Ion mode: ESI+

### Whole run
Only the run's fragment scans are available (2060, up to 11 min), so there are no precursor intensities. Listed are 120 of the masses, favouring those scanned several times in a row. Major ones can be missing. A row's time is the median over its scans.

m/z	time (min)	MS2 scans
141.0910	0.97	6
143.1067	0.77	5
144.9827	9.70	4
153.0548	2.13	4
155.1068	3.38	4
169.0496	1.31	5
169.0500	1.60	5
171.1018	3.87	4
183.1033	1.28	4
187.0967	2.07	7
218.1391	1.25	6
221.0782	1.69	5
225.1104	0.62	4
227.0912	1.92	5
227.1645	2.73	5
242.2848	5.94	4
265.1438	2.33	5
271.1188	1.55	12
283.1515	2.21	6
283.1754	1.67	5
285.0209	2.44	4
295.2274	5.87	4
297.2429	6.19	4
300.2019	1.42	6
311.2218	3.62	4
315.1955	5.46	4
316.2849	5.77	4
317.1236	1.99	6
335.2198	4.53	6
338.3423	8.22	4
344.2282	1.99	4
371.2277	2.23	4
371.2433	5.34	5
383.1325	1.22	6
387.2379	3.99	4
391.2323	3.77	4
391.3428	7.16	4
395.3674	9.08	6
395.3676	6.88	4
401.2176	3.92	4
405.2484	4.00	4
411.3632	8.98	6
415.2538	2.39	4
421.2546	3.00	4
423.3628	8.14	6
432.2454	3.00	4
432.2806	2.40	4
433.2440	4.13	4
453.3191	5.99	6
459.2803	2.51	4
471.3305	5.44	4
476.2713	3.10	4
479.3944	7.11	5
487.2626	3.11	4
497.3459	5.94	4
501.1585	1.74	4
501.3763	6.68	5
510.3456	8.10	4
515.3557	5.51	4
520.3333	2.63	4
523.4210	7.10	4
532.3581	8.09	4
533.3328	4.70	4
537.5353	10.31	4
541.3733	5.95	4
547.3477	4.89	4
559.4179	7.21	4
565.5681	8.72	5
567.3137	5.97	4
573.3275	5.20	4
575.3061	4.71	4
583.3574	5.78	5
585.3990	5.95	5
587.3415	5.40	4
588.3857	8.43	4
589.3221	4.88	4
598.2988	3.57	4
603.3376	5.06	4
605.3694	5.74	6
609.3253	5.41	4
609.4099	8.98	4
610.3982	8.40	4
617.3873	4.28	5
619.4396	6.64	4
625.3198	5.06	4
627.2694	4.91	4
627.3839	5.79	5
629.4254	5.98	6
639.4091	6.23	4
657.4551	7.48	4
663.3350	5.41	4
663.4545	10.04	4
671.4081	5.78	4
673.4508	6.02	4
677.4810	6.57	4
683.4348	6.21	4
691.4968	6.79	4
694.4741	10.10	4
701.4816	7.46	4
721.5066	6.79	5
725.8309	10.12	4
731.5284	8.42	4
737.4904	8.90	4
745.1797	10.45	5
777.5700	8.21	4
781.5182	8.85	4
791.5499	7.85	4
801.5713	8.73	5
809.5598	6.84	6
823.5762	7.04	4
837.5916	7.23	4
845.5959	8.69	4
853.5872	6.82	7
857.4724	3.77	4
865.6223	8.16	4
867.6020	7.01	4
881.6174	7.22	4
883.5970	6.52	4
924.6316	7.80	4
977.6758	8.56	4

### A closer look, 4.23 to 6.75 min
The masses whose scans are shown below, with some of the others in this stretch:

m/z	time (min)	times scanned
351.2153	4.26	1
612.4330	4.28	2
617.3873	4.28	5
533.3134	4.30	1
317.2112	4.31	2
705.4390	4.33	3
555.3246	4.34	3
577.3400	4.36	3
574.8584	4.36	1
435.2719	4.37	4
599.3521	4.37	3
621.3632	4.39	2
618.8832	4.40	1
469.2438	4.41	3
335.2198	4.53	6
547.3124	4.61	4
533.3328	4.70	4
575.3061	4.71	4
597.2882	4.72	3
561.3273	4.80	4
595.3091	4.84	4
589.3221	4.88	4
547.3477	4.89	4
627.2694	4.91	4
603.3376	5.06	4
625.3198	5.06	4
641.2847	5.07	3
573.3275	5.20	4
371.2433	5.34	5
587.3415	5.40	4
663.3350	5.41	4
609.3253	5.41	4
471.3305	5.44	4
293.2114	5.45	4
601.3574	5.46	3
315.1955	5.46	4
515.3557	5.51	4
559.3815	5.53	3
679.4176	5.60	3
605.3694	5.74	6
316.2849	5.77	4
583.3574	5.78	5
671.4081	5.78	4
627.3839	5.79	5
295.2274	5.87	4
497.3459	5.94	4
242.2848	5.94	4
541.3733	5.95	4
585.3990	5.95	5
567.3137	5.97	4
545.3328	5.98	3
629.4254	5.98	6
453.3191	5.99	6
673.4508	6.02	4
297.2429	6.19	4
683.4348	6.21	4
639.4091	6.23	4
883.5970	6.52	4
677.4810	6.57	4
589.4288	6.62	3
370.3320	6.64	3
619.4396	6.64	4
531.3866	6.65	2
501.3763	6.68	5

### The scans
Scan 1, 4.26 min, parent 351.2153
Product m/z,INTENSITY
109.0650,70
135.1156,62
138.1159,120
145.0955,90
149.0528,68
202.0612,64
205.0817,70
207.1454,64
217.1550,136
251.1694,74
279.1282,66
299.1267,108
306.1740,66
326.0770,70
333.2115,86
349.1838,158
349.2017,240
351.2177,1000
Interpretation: Composition C20H31O5+; not identified further. A better scan would help confirm this.

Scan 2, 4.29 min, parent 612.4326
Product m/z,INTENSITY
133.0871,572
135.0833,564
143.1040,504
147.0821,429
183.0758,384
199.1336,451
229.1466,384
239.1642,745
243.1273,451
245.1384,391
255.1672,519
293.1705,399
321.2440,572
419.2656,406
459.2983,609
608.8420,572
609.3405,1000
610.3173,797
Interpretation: Best ion formula, uncertain: C30H62NO11+. Another ion of the same compound would help confirm this. Much of the strong signal is not assigned to this ion.

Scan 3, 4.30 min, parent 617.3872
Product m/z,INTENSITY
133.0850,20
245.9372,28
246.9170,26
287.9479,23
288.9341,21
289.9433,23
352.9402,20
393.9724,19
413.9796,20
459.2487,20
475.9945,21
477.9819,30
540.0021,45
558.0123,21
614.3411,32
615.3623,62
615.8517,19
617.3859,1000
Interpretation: Best ion formula, uncertain: C30H58NaO11+. A better scan would help confirm this.

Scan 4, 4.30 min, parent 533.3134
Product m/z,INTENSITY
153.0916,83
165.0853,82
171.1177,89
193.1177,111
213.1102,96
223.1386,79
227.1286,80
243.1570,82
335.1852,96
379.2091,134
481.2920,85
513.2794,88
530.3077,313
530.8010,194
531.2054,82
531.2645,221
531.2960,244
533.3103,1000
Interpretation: Best ion formula, uncertain: C30H45O8+. A better scan would help confirm this.

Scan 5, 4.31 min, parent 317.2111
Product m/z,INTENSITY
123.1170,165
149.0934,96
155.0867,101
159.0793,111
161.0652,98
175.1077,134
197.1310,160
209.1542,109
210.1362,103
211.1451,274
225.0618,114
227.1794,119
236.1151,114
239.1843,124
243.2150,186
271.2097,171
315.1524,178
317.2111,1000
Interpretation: Best ion formula, uncertain: C20H29O3+.

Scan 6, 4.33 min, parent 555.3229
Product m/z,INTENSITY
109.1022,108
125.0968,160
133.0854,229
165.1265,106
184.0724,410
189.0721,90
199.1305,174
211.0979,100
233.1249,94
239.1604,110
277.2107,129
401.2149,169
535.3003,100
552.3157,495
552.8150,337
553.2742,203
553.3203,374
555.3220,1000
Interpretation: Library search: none. Formula: undetermined. By mass alone: 125.0968 C8H13O+.

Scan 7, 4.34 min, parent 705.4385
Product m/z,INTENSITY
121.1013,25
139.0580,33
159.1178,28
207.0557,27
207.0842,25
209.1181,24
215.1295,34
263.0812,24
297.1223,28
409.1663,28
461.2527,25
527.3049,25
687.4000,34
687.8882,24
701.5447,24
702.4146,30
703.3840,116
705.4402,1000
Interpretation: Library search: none. Formula: undetermined. By mass alone: 121.1013 C9H13+.

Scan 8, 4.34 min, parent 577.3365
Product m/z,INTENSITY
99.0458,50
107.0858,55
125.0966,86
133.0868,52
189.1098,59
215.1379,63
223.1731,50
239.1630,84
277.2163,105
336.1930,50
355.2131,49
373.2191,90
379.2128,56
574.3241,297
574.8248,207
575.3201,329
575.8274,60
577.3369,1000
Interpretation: Best ion formula, uncertain: C32H49O9+. A better scan would help confirm this.

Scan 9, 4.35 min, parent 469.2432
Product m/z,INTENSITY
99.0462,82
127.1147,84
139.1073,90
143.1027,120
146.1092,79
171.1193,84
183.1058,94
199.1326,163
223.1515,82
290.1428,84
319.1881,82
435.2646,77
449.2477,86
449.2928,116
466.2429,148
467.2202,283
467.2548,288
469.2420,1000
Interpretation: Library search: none. Formula: undetermined.

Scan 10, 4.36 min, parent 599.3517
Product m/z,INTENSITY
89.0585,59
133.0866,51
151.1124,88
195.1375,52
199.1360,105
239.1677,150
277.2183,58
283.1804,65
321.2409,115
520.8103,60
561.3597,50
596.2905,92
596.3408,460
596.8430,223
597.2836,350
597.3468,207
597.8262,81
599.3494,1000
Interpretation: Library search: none. Formula: undetermined. By mass alone: 151.1124 C10H15O+, 133.0866 C6H13O3+.

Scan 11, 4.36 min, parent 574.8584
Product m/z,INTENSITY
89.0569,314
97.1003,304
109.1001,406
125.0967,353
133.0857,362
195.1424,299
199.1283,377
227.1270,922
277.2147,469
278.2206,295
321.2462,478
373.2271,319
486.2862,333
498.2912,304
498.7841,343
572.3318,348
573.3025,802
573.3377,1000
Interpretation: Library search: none. Formula: undetermined. By mass alone: 133.0857 C6H13O3+, 125.0967 C8H13O+. Often a marker: 133.0857 (polyethylene glycol unit); isomers are possible.

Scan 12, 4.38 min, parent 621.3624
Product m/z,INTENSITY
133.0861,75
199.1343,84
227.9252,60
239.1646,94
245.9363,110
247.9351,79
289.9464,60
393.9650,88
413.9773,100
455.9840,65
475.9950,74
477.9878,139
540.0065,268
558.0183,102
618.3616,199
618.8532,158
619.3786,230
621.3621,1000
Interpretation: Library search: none. Formula: undetermined. By mass alone: 133.0861 C6H13O3+. Often a marker: 133.0861 (polyethylene glycol unit); isomers are possible.

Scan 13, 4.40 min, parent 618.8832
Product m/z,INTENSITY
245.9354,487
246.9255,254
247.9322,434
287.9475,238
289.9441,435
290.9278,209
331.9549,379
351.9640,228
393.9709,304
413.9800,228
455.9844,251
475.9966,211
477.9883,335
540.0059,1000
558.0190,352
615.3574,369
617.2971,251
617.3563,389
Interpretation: Likely inorganic or metal-containing ion.

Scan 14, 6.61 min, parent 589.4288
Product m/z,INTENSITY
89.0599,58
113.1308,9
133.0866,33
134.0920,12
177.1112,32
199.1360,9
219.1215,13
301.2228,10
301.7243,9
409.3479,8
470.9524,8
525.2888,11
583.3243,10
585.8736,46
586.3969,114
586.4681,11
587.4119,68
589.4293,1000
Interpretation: Best ion formula, uncertain: C30H62NaO9+. A better scan would help confirm this.

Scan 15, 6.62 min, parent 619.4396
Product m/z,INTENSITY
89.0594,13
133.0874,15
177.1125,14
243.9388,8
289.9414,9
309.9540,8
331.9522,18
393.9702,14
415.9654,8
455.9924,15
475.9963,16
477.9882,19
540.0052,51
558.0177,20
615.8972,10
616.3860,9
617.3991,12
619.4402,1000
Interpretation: Composition C31H64NaO10+; not identified further. Another ion of the same compound would help confirm this.

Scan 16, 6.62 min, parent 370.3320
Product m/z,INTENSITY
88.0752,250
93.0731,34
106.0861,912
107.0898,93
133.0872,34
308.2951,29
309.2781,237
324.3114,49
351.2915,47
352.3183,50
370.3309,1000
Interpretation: Likely the lipid FA 18:1 amide of diethanolamine (C22H43NO3, [M+H]+).
Assigned peaks:
m/z 88.0752 C4H10NO+
m/z 106.0861 C4H12NO2+
m/z 309.2781 C20H37O2+ loss of C2H7NO
m/z 370.3309 C22H44NO3+ precursor

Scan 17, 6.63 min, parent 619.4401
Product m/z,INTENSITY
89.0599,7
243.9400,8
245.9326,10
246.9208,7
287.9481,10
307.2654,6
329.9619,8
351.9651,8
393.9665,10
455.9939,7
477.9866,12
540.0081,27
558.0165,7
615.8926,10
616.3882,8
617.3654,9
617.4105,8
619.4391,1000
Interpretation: Composition C31H64NaO10+; not identified further. Another ion of the same compound would help confirm this.

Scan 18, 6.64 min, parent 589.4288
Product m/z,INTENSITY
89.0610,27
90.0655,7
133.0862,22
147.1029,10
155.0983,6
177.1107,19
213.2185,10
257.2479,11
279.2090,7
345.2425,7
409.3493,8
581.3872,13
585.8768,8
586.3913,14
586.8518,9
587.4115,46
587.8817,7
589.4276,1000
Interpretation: Best ion formula, uncertain: C30H62NaO9+.

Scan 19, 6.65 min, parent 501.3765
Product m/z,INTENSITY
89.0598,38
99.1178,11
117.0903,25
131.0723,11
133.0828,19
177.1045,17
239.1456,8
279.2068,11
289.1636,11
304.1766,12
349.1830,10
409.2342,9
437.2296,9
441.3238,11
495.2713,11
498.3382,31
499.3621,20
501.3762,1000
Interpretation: Best ion formula, uncertain: C26H54NaO7+. A better scan would help confirm this.

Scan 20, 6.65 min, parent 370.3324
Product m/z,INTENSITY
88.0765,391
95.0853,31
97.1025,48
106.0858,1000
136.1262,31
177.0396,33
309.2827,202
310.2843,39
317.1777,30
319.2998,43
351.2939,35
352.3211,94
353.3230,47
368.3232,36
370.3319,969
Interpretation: Composition C22H44NO3+; not identified further. A better scan would help confirm this.
Assigned peaks:
m/z 88.0765 C4H10NO+
m/z 106.0858 C4H12NO2+
m/z 352.3211 C22H42NO2+ loss of H2O
m/z 370.3319 C22H44NO3+ precursor

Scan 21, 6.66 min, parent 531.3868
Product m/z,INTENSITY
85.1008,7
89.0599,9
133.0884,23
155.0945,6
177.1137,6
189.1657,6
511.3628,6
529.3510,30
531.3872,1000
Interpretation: Composition C27H56NaO8+; not identified further. Another ion of the same compound would help confirm this.

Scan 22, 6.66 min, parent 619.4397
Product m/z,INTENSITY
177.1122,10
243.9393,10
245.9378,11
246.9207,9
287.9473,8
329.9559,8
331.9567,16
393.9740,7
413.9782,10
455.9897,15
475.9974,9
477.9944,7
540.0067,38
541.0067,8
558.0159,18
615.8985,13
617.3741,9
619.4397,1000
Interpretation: Composition C31H64NaO10+; not identified further. Another ion of the same compound would help confirm this.

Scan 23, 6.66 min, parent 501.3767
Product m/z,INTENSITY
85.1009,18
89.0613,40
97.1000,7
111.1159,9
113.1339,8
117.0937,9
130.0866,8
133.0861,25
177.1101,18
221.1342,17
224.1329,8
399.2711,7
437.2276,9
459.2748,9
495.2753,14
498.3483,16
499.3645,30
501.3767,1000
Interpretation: Best ion formula, uncertain: C26H54NaO7+.

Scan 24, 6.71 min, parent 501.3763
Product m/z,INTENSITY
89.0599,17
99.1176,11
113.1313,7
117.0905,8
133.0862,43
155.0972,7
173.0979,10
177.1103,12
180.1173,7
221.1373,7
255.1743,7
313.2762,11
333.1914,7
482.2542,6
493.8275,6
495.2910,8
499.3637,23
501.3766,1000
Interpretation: Best ion formula, uncertain: C26H54NaO7+.

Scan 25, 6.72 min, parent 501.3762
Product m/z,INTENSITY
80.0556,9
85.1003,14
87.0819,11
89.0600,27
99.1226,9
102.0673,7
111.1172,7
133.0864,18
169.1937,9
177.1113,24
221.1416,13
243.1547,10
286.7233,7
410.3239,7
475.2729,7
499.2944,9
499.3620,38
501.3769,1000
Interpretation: C26H54NaO7+; most likely C26H54O7 as [M+Na]+. No structure assigned.

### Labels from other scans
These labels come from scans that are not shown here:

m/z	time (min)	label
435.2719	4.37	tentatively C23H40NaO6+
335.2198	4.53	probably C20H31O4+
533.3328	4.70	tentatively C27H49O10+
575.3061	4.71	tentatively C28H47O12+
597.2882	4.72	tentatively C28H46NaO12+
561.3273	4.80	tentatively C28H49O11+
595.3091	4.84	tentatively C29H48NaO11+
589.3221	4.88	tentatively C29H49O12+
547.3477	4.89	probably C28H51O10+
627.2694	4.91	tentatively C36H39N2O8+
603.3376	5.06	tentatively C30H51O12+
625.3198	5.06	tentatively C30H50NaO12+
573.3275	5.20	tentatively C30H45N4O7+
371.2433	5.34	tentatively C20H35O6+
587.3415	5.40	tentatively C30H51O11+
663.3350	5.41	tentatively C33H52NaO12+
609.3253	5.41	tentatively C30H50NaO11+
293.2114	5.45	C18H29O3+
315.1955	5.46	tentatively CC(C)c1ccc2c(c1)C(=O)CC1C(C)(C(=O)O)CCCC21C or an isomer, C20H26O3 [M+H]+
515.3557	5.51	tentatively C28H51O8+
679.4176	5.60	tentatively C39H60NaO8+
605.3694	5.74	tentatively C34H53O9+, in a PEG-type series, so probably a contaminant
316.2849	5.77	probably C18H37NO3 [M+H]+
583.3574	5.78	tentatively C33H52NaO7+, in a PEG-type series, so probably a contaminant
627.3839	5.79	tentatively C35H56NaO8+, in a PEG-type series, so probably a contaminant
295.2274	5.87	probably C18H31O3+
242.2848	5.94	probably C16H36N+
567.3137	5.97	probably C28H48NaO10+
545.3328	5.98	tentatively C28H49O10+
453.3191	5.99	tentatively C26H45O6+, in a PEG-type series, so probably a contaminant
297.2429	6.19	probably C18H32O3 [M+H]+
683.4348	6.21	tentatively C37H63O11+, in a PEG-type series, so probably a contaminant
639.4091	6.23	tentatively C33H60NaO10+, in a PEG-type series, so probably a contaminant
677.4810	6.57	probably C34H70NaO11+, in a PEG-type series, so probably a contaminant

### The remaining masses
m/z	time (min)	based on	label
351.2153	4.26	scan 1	probably C20H31O5+
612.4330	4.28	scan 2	tentatively C30H62NO11+ (the spectrum may be mixed)
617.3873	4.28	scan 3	tentatively C30H58NaO11+, in a PEG-type series, so probably a contaminant
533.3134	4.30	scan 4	tentatively C30H45O8+
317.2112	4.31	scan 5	tentatively C20H29O3+
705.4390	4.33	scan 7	no label
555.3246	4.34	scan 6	no label
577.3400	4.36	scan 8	tentatively C32H49O9+
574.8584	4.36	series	likely a PEG-type polymer or detergent, in a series with steps of C2H4O
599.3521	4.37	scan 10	no label
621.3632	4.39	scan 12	no label
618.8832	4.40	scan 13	probably an inorganic or metal-containing ion, in a PEG-type series, so probably a contaminant
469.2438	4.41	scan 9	no label
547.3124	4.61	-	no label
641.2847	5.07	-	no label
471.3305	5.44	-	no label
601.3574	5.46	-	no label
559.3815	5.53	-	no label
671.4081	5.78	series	likely a PEG-type polymer or detergent, in a series with steps of C2H4O
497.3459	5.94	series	likely a PEG-type polymer or detergent, in a series with steps of C2H4O
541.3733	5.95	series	likely a PEG-type polymer or detergent, in a series with steps of C2H4O
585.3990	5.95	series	likely a PEG-type polymer or detergent, in a series with steps of C2H4O
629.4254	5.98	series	likely a PEG-type polymer or detergent, in a series with steps of C2H4O
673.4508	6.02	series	likely a PEG-type polymer or detergent, in a series with steps of C2H4O
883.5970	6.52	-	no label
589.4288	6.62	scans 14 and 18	tentatively C30H62NaO9+, in a PEG-type series, so probably a contaminant
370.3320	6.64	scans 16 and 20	likely FA 18:1 amide of diethanolamine, C22H43NO3 [M+H]+, usually a lab contaminant
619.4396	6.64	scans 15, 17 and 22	probably C31H64NaO10+
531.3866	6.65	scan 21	probably C27H56NaO8+
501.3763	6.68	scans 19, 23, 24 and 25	probably C26H54O7 [M+Na]+